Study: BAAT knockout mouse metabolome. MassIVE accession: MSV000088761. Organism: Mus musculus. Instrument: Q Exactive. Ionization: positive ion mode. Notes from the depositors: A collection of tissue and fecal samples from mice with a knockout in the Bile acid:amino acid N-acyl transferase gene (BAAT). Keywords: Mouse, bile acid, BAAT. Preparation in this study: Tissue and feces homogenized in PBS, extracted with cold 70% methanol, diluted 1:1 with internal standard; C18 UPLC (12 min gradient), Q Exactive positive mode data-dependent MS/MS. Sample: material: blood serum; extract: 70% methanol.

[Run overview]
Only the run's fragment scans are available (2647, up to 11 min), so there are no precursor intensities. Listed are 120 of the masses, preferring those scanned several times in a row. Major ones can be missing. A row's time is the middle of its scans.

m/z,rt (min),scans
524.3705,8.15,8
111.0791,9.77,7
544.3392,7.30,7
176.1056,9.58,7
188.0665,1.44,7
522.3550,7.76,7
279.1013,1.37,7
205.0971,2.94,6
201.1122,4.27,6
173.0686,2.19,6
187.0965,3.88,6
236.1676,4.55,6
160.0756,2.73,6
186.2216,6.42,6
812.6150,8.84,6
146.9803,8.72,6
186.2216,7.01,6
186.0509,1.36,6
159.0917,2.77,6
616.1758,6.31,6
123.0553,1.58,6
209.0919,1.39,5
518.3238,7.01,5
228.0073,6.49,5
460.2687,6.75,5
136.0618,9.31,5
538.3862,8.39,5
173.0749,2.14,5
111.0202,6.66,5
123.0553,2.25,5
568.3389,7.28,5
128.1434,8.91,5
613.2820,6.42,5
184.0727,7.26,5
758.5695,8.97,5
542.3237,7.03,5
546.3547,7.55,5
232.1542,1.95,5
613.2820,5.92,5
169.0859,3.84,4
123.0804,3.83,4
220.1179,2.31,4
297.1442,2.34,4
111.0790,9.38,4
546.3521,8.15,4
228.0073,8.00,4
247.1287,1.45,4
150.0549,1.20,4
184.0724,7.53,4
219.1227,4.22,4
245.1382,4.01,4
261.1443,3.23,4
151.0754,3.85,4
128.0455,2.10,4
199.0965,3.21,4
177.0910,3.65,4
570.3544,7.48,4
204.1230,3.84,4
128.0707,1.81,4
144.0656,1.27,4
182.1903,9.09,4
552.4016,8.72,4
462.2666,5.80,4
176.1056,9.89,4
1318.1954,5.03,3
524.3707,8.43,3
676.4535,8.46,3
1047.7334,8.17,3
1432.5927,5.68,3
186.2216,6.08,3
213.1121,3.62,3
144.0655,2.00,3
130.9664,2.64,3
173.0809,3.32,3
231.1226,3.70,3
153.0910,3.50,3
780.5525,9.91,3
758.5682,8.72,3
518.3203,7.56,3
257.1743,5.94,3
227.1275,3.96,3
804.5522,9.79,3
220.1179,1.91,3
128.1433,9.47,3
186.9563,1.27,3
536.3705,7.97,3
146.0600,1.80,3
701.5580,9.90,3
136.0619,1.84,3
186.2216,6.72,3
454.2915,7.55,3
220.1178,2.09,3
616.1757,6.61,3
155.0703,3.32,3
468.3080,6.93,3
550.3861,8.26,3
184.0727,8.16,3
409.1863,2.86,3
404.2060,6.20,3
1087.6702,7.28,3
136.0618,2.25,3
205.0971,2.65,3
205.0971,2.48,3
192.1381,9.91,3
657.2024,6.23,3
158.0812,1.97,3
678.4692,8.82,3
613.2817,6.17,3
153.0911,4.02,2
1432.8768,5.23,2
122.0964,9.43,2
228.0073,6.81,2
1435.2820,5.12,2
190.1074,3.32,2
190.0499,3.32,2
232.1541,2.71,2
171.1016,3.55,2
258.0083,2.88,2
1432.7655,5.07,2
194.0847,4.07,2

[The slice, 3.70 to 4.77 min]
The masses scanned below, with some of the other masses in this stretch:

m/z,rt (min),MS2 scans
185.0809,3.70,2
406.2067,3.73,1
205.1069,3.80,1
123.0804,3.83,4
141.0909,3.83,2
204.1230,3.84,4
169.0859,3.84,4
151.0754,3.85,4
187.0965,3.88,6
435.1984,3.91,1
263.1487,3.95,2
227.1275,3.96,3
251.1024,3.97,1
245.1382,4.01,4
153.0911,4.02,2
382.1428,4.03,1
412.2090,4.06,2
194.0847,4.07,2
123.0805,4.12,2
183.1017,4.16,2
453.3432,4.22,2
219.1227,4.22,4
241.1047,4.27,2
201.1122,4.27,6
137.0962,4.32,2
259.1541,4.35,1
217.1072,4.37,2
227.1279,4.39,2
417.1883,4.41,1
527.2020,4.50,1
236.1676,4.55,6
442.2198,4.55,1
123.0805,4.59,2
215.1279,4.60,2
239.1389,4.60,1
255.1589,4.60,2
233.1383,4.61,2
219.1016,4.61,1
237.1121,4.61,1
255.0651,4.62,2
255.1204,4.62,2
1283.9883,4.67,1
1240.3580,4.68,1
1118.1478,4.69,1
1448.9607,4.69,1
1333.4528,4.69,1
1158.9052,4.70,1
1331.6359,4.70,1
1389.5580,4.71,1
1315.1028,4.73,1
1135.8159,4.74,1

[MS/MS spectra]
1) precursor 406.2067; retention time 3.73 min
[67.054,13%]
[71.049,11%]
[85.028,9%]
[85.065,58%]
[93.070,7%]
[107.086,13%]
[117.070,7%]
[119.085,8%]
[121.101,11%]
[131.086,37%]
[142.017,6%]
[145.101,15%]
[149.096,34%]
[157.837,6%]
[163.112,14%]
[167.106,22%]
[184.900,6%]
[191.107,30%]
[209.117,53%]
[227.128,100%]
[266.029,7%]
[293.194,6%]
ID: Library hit: 12:4+3O fatty acyl hexoside; C18H28O9; [M+NH4]+; O=C(O)CC1CCC(=O)C1CC=CCCOC1OC(CO)C(O)C(O)C1O. No standard was run, so an isomer is possible.
Peak assignments:
- 67.054 C5H7+
- 71.049 C4H7O+
- 85.028 C4H5O2+
- 85.065 C5H9O+
- 93.070 C7H9+
- 107.086 C8H11+
- 117.070 C9H9+
- 119.085 C9H11+
- 121.101 C9H13+
- 131.086 C10H11+
- 145.101 C11H13+
- 149.096 C10H13O+
- 163.112 C11H15O+
- 167.106 C10H15O2+
- 191.107 C12H15O2+
- 209.117 C12H17O3+
- 227.128 C12H19O4+

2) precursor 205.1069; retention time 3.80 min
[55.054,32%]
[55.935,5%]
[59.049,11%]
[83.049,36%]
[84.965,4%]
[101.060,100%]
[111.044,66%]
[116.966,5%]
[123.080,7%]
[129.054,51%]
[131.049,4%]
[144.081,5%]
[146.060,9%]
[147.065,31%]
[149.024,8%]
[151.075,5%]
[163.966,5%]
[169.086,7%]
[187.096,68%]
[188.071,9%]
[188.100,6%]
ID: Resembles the [M+H]+ spectrum of adipic acid (O=C(O)CCCCC(=O)O, m/z 147.0652); the precursor differs by +C3H6O. 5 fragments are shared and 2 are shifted. Formula C9H16O5, [M+H]+. The formula is firmer than the structure.
Peak assignments:
- 55.054 C4H7+
- 59.049 C3H7O+
- 83.049 C5H7O+
- 101.060 C5H9O2+
- 111.044 C6H7O2+
- 129.054 C6H9O3+ loss of C3H8O2
- 147.065 C6H11O4+ loss of C3H6O
- 169.086 C9H13O3+ loss of 2 H2O
- 187.096 C9H15O4+ loss of H2O

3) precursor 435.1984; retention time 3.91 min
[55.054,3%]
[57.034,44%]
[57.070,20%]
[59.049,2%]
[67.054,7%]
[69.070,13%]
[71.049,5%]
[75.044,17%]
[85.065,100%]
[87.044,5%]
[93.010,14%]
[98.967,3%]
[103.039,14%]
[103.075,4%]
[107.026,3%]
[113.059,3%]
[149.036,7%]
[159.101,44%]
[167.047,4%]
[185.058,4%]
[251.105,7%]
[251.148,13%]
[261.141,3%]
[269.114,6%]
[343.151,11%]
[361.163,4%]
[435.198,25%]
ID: Formula candidates: C16H36O11P+, score 0.60; C18H36KO9+, score 0.13. Top candidate: [M+H]+ of C16H35O11P. If C16H36O11P+: fragments: 361.163 C13H30O9P+, 343.151 C13H28O8P+, 251.148 C11H23O6+, 159.101 C8H15O3+, 149.036 C5H10O3P+, 103.075 C5H11O2+, 103.039 C4H7O3+, 87.044 C4H7O2+, 85.065 C5H9O+, 75.044 C3H7O2+, 71.049 C4H7O+, 69.070 C5H9+, 67.054 C5H7+, 57.070 C4H9+, 57.034 C3H5O+.

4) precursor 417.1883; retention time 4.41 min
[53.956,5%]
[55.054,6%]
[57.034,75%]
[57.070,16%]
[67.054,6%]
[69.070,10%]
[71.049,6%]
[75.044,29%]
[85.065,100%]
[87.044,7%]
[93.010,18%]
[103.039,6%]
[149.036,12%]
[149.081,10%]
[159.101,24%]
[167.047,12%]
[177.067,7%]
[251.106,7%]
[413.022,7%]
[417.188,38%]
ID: Formula candidates: C21H30NaO7+, score 0.53; C16H34O10P+, score 0.38. Top candidate: [M+Na]+ of C21H30O7. If C21H30NaO7+: fragments: 167.047 C10H8NaO+, 159.101 C8H15O3+, 149.081 C6H13O4+, 103.039 C4H7O3+, 87.044 C4H7O2+, 85.065 C5H9O+, 75.044 C3H7O2+, 71.049 C4H7O+, 69.070 C5H9+, 67.054 C5H7+, 57.070 C4H9+, 57.034 C3H5O+, 55.054 C4H7+.

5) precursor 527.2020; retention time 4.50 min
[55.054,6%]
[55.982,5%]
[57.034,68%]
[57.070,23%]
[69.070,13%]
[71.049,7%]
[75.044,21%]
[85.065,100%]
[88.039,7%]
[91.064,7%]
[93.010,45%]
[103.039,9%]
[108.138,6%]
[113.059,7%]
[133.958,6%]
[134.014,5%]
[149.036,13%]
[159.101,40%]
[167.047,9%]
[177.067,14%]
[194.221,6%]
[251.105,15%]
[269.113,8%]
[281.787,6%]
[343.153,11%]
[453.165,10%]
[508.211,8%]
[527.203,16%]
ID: Fragments with one fitting formula: 159.101 C8H15O3+, 103.039 C4H7O3+, 88.039 C3H6NO2+, 85.065 C5H9O+, 75.044 C3H7O2+, 71.049 C4H7O+, 69.070 C5H9+, 57.070 C4H9+, 57.034 C3H5O+, 55.054 C4H7+.

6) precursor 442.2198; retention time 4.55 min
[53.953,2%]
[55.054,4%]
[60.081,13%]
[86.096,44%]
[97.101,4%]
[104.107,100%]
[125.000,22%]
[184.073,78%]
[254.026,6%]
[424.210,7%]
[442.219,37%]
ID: Ion C18H37NO9P+, likely [M+H]+ of C18H36NO9P; structure open. (p = 0.91).
Peak assignments:
- 55.054 C4H7+
- 60.081 C3H10N+
- 86.096 C5H12N+
- 104.107 C5H14NO+
- 125.000 C2H6O4P+
- 184.073 C5H15NO4P+
- 424.210 C18H35NO8P+ loss of H2O
- 442.219 C18H37NO9P+ (precursor)

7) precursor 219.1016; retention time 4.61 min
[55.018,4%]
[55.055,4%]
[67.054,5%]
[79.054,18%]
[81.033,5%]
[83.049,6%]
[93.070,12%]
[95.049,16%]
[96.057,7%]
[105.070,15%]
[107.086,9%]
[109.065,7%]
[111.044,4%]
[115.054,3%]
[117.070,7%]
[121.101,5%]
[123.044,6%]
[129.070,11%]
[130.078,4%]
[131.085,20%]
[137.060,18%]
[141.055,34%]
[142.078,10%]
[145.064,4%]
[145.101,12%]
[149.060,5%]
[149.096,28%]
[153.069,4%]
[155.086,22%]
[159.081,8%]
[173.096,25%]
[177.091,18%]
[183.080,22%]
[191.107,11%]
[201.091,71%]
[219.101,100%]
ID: Composition C13H15O3+; not identified further. (p = 0.99).
Peak assignments:
- 55.018 C3H3O+
- 55.055 C4H7+
- 67.054 C5H7+
- 79.054 C6H7+
- 81.033 C5H5O+
- 83.049 C5H7O+
- 93.070 C7H9+
- 95.049 C6H7O+
- 105.070 C8H9+
- 107.086 C8H11+
- 109.065 C7H9O+
- 111.044 C6H7O2+
- 115.054 C9H7+
- 117.070 C9H9+
- 121.101 C9H13+ loss of C4H2O3
- 123.044 C7H7O2+ loss of C6H8O
- 129.070 C10H9+ loss of C3H6O3
- 131.085 C10H11+ loss of C3H4O3
- 137.060 C8H9O2+ loss of C5H6O
- 141.055 C7H9O3+ loss of C6H6
- 142.078 C11H10+•
- 145.064 C10H9O+ loss of C3H6O2
- 145.101 C11H13+ loss of C2H2O3
- 149.060 C9H9O2+ loss of C4H6O
- 149.096 C10H13O+ loss of C3H2O2
- 153.069 C12H9+
- 155.086 C12H11+ loss of CH2O2 + H2O
- 159.081 C11H11O+ loss of C2H4O2
- 173.096 C12H13O+ loss of CH2O2
- 177.091 C11H13O2+ loss of C2H2O
- 183.080 C13H11O+ loss of 2 H2O
- 191.107 C12H15O2+ loss of CO
- 201.091 C13H13O2+ loss of H2O
- 219.101 C13H15O3+ (precursor)

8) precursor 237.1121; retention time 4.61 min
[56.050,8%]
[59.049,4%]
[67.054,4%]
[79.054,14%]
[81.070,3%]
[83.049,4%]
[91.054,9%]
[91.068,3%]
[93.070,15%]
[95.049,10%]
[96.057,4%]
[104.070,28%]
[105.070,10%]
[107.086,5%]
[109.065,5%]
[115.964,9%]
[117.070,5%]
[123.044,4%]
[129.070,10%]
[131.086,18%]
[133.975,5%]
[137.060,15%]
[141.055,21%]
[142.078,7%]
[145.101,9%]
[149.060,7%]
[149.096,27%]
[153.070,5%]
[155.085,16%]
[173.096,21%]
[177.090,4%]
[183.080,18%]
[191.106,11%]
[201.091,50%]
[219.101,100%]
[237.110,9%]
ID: Ion C13H17O4+, likely [M+H]+ of C13H16O4; structure open. (p = 0.89).
Peak assignments:
- 67.054 C5H7+
- 79.054 C6H7+
- 91.054 C7H7+
- 93.070 C7H9+
- 95.049 C6H7O+
- 105.070 C8H9+
- 107.086 C8H11+
- 109.065 C7H9O+
- 117.070 C9H9+
- 123.044 C7H7O2+
- 129.070 C10H9+
- 131.086 C10H11+
- 137.060 C8H9O2+
- 141.055 C7H9O3+ loss of C6H8O
- 145.101 C11H13+ loss of C2H4O4
- 149.060 C9H9O2+ loss of C4H8O2
- 149.096 C10H13O+ loss of C3H4O3
- 153.070 C12H9+
- 155.085 C12H11+
- 173.096 C12H13O+ loss of CH2O2 + H2O
- 183.080 C13H11O+ loss of 3 H2O
- 191.106 C12H15O2+ loss of CH2O2
- 201.091 C13H13O2+ loss of 2 H2O
- 219.101 C13H15O3+ loss of H2O
- 237.110 C13H17O4+ (precursor)

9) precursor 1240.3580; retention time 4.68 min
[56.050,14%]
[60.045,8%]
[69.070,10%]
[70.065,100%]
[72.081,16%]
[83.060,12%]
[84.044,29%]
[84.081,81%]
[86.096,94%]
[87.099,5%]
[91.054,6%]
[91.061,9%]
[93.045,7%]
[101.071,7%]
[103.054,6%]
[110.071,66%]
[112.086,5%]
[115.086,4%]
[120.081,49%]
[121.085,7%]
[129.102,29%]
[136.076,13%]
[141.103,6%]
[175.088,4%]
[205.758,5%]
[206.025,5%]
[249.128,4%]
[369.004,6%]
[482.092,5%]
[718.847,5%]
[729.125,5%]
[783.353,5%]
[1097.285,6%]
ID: Fragments with one fitting formula: 141.103 C7H13N2O+, 136.076 C8H10NO+, 129.102 C6H13N2O+, 120.081 C8H10N+, 112.086 C5H10N3+, 110.071 C5H8N3+, 103.054 C8H7+, 101.071 C4H9N2O+, 93.045 C5H5N2+, 91.054 C7H7+, 86.096 C5H12N+, 84.081 C5H10N+, 84.044 C4H6NO+, 83.060 C4H7N2+, 72.081 C4H10N+, 70.065 C4H8N+, 69.070 C5H9+, 60.045 C2H6NO+, 56.050 C3H6N+.

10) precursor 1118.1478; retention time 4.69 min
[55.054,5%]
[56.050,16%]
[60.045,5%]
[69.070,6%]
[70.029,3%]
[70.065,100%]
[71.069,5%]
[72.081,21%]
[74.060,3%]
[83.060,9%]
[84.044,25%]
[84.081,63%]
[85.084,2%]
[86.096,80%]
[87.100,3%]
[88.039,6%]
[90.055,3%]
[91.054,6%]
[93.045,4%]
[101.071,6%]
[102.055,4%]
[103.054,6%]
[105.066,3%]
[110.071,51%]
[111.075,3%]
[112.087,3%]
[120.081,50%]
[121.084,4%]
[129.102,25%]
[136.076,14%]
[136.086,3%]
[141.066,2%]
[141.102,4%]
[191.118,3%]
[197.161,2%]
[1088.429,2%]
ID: Fragments with one fitting formula: 136.076 C8H10NO+, 129.102 C6H13N2O+, 120.081 C8H10N+, 110.071 C5H8N3+, 103.054 C8H7+, 101.071 C4H9N2O+, 91.054 C7H7+, 88.039 C3H6NO2+, 86.096 C5H12N+, 84.081 C5H10N+, 84.044 C4H6NO+, 83.060 C4H7N2+, 72.081 C4H10N+, 70.065 C4H8N+, 69.070 C5H9+, 56.050 C3H6N+.

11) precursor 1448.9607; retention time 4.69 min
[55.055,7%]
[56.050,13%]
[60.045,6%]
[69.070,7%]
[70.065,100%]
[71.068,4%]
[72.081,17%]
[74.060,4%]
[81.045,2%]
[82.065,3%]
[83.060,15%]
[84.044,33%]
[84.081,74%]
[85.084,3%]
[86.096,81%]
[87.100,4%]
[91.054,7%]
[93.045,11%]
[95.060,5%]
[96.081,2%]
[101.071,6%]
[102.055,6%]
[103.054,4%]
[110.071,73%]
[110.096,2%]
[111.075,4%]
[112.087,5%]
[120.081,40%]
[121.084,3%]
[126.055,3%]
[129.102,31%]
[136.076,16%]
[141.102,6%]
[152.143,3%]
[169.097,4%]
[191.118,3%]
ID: Fragments with one fitting formula: 141.102 C7H13N2O+, 136.076 C8H10NO+, 129.102 C6H13N2O+, 120.081 C8H10N+, 110.071 C5H8N3+, 102.055 C4H8NO2+, 101.071 C4H9N2O+, 93.045 C5H5N2+, 91.054 C7H7+, 86.096 C5H12N+, 84.081 C5H10N+, 84.044 C4H6NO+, 83.060 C4H7N2+, 72.081 C4H10N+, 70.065 C4H8N+, 69.070 C5H9+, 60.045 C2H6NO+, 56.050 C3H6N+, 55.055 C4H7+.

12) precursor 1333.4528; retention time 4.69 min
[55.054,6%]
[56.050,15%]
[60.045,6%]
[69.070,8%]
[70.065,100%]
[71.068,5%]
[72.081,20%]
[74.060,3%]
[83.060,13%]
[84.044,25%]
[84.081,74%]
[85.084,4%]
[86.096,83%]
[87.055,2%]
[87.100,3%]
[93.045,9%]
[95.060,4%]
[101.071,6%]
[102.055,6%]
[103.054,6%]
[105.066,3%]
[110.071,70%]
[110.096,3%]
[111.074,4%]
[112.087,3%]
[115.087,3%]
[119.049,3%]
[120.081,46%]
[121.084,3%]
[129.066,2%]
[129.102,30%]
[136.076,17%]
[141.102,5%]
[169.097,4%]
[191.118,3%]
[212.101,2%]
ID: Fragments with one fitting formula: 136.076 C8H10NO+, 129.102 C6H13N2O+, 120.081 C8H10N+, 110.071 C5H8N3+, 103.054 C8H7+, 102.055 C4H8NO2+, 101.071 C4H9N2O+, 93.045 C5H5N2+, 86.096 C5H12N+, 84.081 C5H10N+, 84.044 C4H6NO+, 83.060 C4H7N2+, 72.081 C4H10N+, 70.065 C4H8N+, 69.070 C5H9+, 60.045 C2H6NO+, 56.050 C3H6N+, 55.054 C4H7+.

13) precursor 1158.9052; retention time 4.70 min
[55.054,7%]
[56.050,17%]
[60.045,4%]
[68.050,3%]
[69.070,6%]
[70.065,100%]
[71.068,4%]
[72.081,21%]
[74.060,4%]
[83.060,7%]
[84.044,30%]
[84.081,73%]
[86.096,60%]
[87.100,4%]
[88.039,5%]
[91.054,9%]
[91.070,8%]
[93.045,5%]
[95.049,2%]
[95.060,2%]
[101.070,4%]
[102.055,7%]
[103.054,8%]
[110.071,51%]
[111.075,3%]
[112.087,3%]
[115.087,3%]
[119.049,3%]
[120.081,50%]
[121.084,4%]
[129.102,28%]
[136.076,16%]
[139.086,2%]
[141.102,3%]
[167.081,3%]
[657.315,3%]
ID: Fragments with one fitting formula: 136.076 C8H10NO+, 129.102 C6H13N2O+, 120.081 C8H10N+, 110.071 C5H8N3+, 103.054 C8H7+, 102.055 C4H8NO2+, 93.045 C5H5N2+, 91.054 C7H7+, 86.096 C5H12N+, 84.081 C5H10N+, 84.044 C4H6NO+, 83.060 C4H7N2+, 72.081 C4H10N+, 70.065 C4H8N+, 69.070 C5H9+, 56.050 C3H6N+, 55.054 C4H7+.

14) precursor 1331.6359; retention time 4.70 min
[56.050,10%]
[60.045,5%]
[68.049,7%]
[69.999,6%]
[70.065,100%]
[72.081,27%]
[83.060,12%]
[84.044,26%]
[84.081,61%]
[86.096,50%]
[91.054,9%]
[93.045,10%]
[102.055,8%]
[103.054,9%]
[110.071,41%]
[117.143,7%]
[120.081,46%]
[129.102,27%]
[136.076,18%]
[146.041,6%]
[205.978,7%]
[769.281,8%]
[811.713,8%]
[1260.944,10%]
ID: Fragments with one fitting formula: 136.076 C8H10NO+, 129.102 C6H13N2O+, 120.081 C8H10N+, 110.071 C5H8N3+, 103.054 C8H7+, 102.055 C4H8NO2+, 93.045 C5H5N2+, 91.054 C7H7+, 86.096 C5H12N+, 84.081 C5H10N+, 84.044 C4H6NO+, 83.060 C4H7N2+, 72.081 C4H10N+, 70.065 C4H8N+, 68.049 C4H6N+, 60.045 C2H6NO+, 56.050 C3H6N+.

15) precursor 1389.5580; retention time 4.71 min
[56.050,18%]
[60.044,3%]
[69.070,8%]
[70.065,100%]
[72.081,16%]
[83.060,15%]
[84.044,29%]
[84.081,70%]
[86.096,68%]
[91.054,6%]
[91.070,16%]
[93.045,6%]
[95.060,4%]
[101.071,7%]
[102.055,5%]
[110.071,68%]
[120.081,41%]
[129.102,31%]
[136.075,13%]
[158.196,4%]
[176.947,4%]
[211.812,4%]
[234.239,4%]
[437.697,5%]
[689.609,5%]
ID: Fragments with one fitting formula: 136.075 C8H10NO+, 129.102 C6H13N2O+, 120.081 C8H10N+, 110.071 C5H8N3+, 102.055 C4H8NO2+, 101.071 C4H9N2O+, 93.045 C5H5N2+, 91.054 C7H7+, 86.096 C5H12N+, 84.081 C5H10N+, 84.044 C4H6NO+, 83.060 C4H7N2+, 72.081 C4H10N+, 70.065 C4H8N+, 69.070 C5H9+, 56.050 C3H6N+.

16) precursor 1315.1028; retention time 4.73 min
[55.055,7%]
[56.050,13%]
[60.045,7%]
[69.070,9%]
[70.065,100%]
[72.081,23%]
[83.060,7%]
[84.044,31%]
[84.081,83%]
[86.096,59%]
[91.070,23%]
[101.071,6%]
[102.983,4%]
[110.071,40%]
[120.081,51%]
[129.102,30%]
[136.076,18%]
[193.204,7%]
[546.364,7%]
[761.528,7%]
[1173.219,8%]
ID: Fragments with one fitting formula: 136.076 C8H10NO+, 129.102 C6H13N2O+, 120.081 C8H10N+, 110.071 C5H8N3+, 101.071 C4H9N2O+, 86.096 C5H12N+, 84.081 C5H10N+, 84.044 C4H6NO+, 83.060 C4H7N2+, 72.081 C4H10N+, 70.065 C4H8N+, 69.070 C5H9+, 60.045 C2H6NO+, 56.050 C3H6N+, 55.055 C4H7+.

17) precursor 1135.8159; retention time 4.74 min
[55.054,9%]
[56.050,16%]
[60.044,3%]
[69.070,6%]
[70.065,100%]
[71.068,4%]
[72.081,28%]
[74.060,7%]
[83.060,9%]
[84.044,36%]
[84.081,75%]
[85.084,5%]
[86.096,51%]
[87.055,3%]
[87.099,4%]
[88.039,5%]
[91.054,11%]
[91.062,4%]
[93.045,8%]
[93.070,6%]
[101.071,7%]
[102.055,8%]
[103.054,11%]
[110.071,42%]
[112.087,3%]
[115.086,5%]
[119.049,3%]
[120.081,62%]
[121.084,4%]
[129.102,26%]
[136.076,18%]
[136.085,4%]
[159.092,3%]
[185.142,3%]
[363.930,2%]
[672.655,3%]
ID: Fragments with one fitting formula: 136.076 C8H10NO+, 129.102 C6H13N2O+, 120.081 C8H10N+, 110.071 C5H8N3+, 103.054 C8H7+, 102.055 C4H8NO2+, 101.071 C4H9N2O+, 93.070 C7H9+, 93.045 C5H5N2+, 91.054 C7H7+, 88.039 C3H6NO2+, 86.096 C5H12N+, 84.081 C5H10N+, 84.044 C4H6NO+, 83.060 C4H7N2+, 74.060 C3H8NO+, 72.081 C4H10N+, 70.065 C4H8N+, 69.070 C5H9+, 56.050 C3H6N+, 55.054 C4H7+.

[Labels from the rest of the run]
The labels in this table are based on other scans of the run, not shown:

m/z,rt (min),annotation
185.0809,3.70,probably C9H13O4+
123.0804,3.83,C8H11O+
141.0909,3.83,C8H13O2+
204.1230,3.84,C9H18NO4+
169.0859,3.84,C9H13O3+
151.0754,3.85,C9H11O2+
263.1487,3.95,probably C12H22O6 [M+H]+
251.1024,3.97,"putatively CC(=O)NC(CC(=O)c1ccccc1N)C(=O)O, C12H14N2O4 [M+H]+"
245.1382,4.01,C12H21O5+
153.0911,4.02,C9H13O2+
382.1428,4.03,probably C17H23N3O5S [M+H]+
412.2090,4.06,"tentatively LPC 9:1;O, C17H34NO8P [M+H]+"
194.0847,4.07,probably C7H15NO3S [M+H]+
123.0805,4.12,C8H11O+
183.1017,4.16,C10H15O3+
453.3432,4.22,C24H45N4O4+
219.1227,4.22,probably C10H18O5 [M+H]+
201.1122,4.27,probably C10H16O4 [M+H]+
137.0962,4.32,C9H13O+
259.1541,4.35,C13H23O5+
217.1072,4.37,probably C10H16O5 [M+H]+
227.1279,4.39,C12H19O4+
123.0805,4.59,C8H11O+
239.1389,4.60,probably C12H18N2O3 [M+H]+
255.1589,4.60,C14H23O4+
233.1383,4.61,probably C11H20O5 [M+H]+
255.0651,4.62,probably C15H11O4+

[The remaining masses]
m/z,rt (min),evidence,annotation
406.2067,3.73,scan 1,"putatively 12:4+3O fatty acyl hexoside or an isomer, C18H28O9 [M+NH4]+"
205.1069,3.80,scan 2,probably C9H16O5 [M+H]+
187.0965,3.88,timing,probably [M+H-H2O]+ of the molecule that gives 205.1069 (C9H16O5)
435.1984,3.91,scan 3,not assigned
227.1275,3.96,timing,probably [M+H-2H2O]+ of the molecule that gives 263.1487 (C12H22O6)
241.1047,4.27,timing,probably [M+Na]+ of the molecule that gives 219.1227 (C10H18O5)
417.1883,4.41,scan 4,not assigned
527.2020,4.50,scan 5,not assigned
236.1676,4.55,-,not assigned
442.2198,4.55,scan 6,probably C18H36NO9P [M+H]+
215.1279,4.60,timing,probably [M+H-H2O]+ of the molecule that gives 233.1383 (C11H20O5)
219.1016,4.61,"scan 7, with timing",probably [M+H-H2O]+ of the molecule that gives 237.1121 (C13H16O4)
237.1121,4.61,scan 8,probably C13H16O4 [M+H]+
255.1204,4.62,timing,probably [M+Na]+ of the molecule that gives 233.1383 (C11H20O5)
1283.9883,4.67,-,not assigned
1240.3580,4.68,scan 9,not assigned
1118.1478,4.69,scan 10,not assigned
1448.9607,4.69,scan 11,not assigned
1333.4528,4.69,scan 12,not assigned
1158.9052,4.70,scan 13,not assigned
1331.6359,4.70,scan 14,not assigned
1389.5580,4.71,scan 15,not assigned
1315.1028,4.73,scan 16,not assigned
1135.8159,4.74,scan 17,not assigned

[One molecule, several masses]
- At 3.80 min, 2 masses probably come from one molecule, C9H16O5: 205.1069 [M+H]+ and 187.0965 [M+H-H2O]+.
- At 3.95 min, 2 masses probably come from one molecule, C12H22O6: 263.1487 [M+H]+ and 227.1275 [M+H-2H2O]+.
- At 4.22 min, 2 masses probably come from one molecule, C10H18O5: 219.1227 [M+H]+ and 241.1047 [M+Na]+.
- At 4.61 min, 3 masses probably come from one molecule, C11H20O5: 233.1383 [M+H]+, 255.1204 [M+Na]+ and 215.1279 [M+H-H2O]+.
- At 4.61 min, 2 masses probably come from one molecule, C13H16O4: 237.1121 [M+H]+ and 219.1016 [M+H-H2O]+.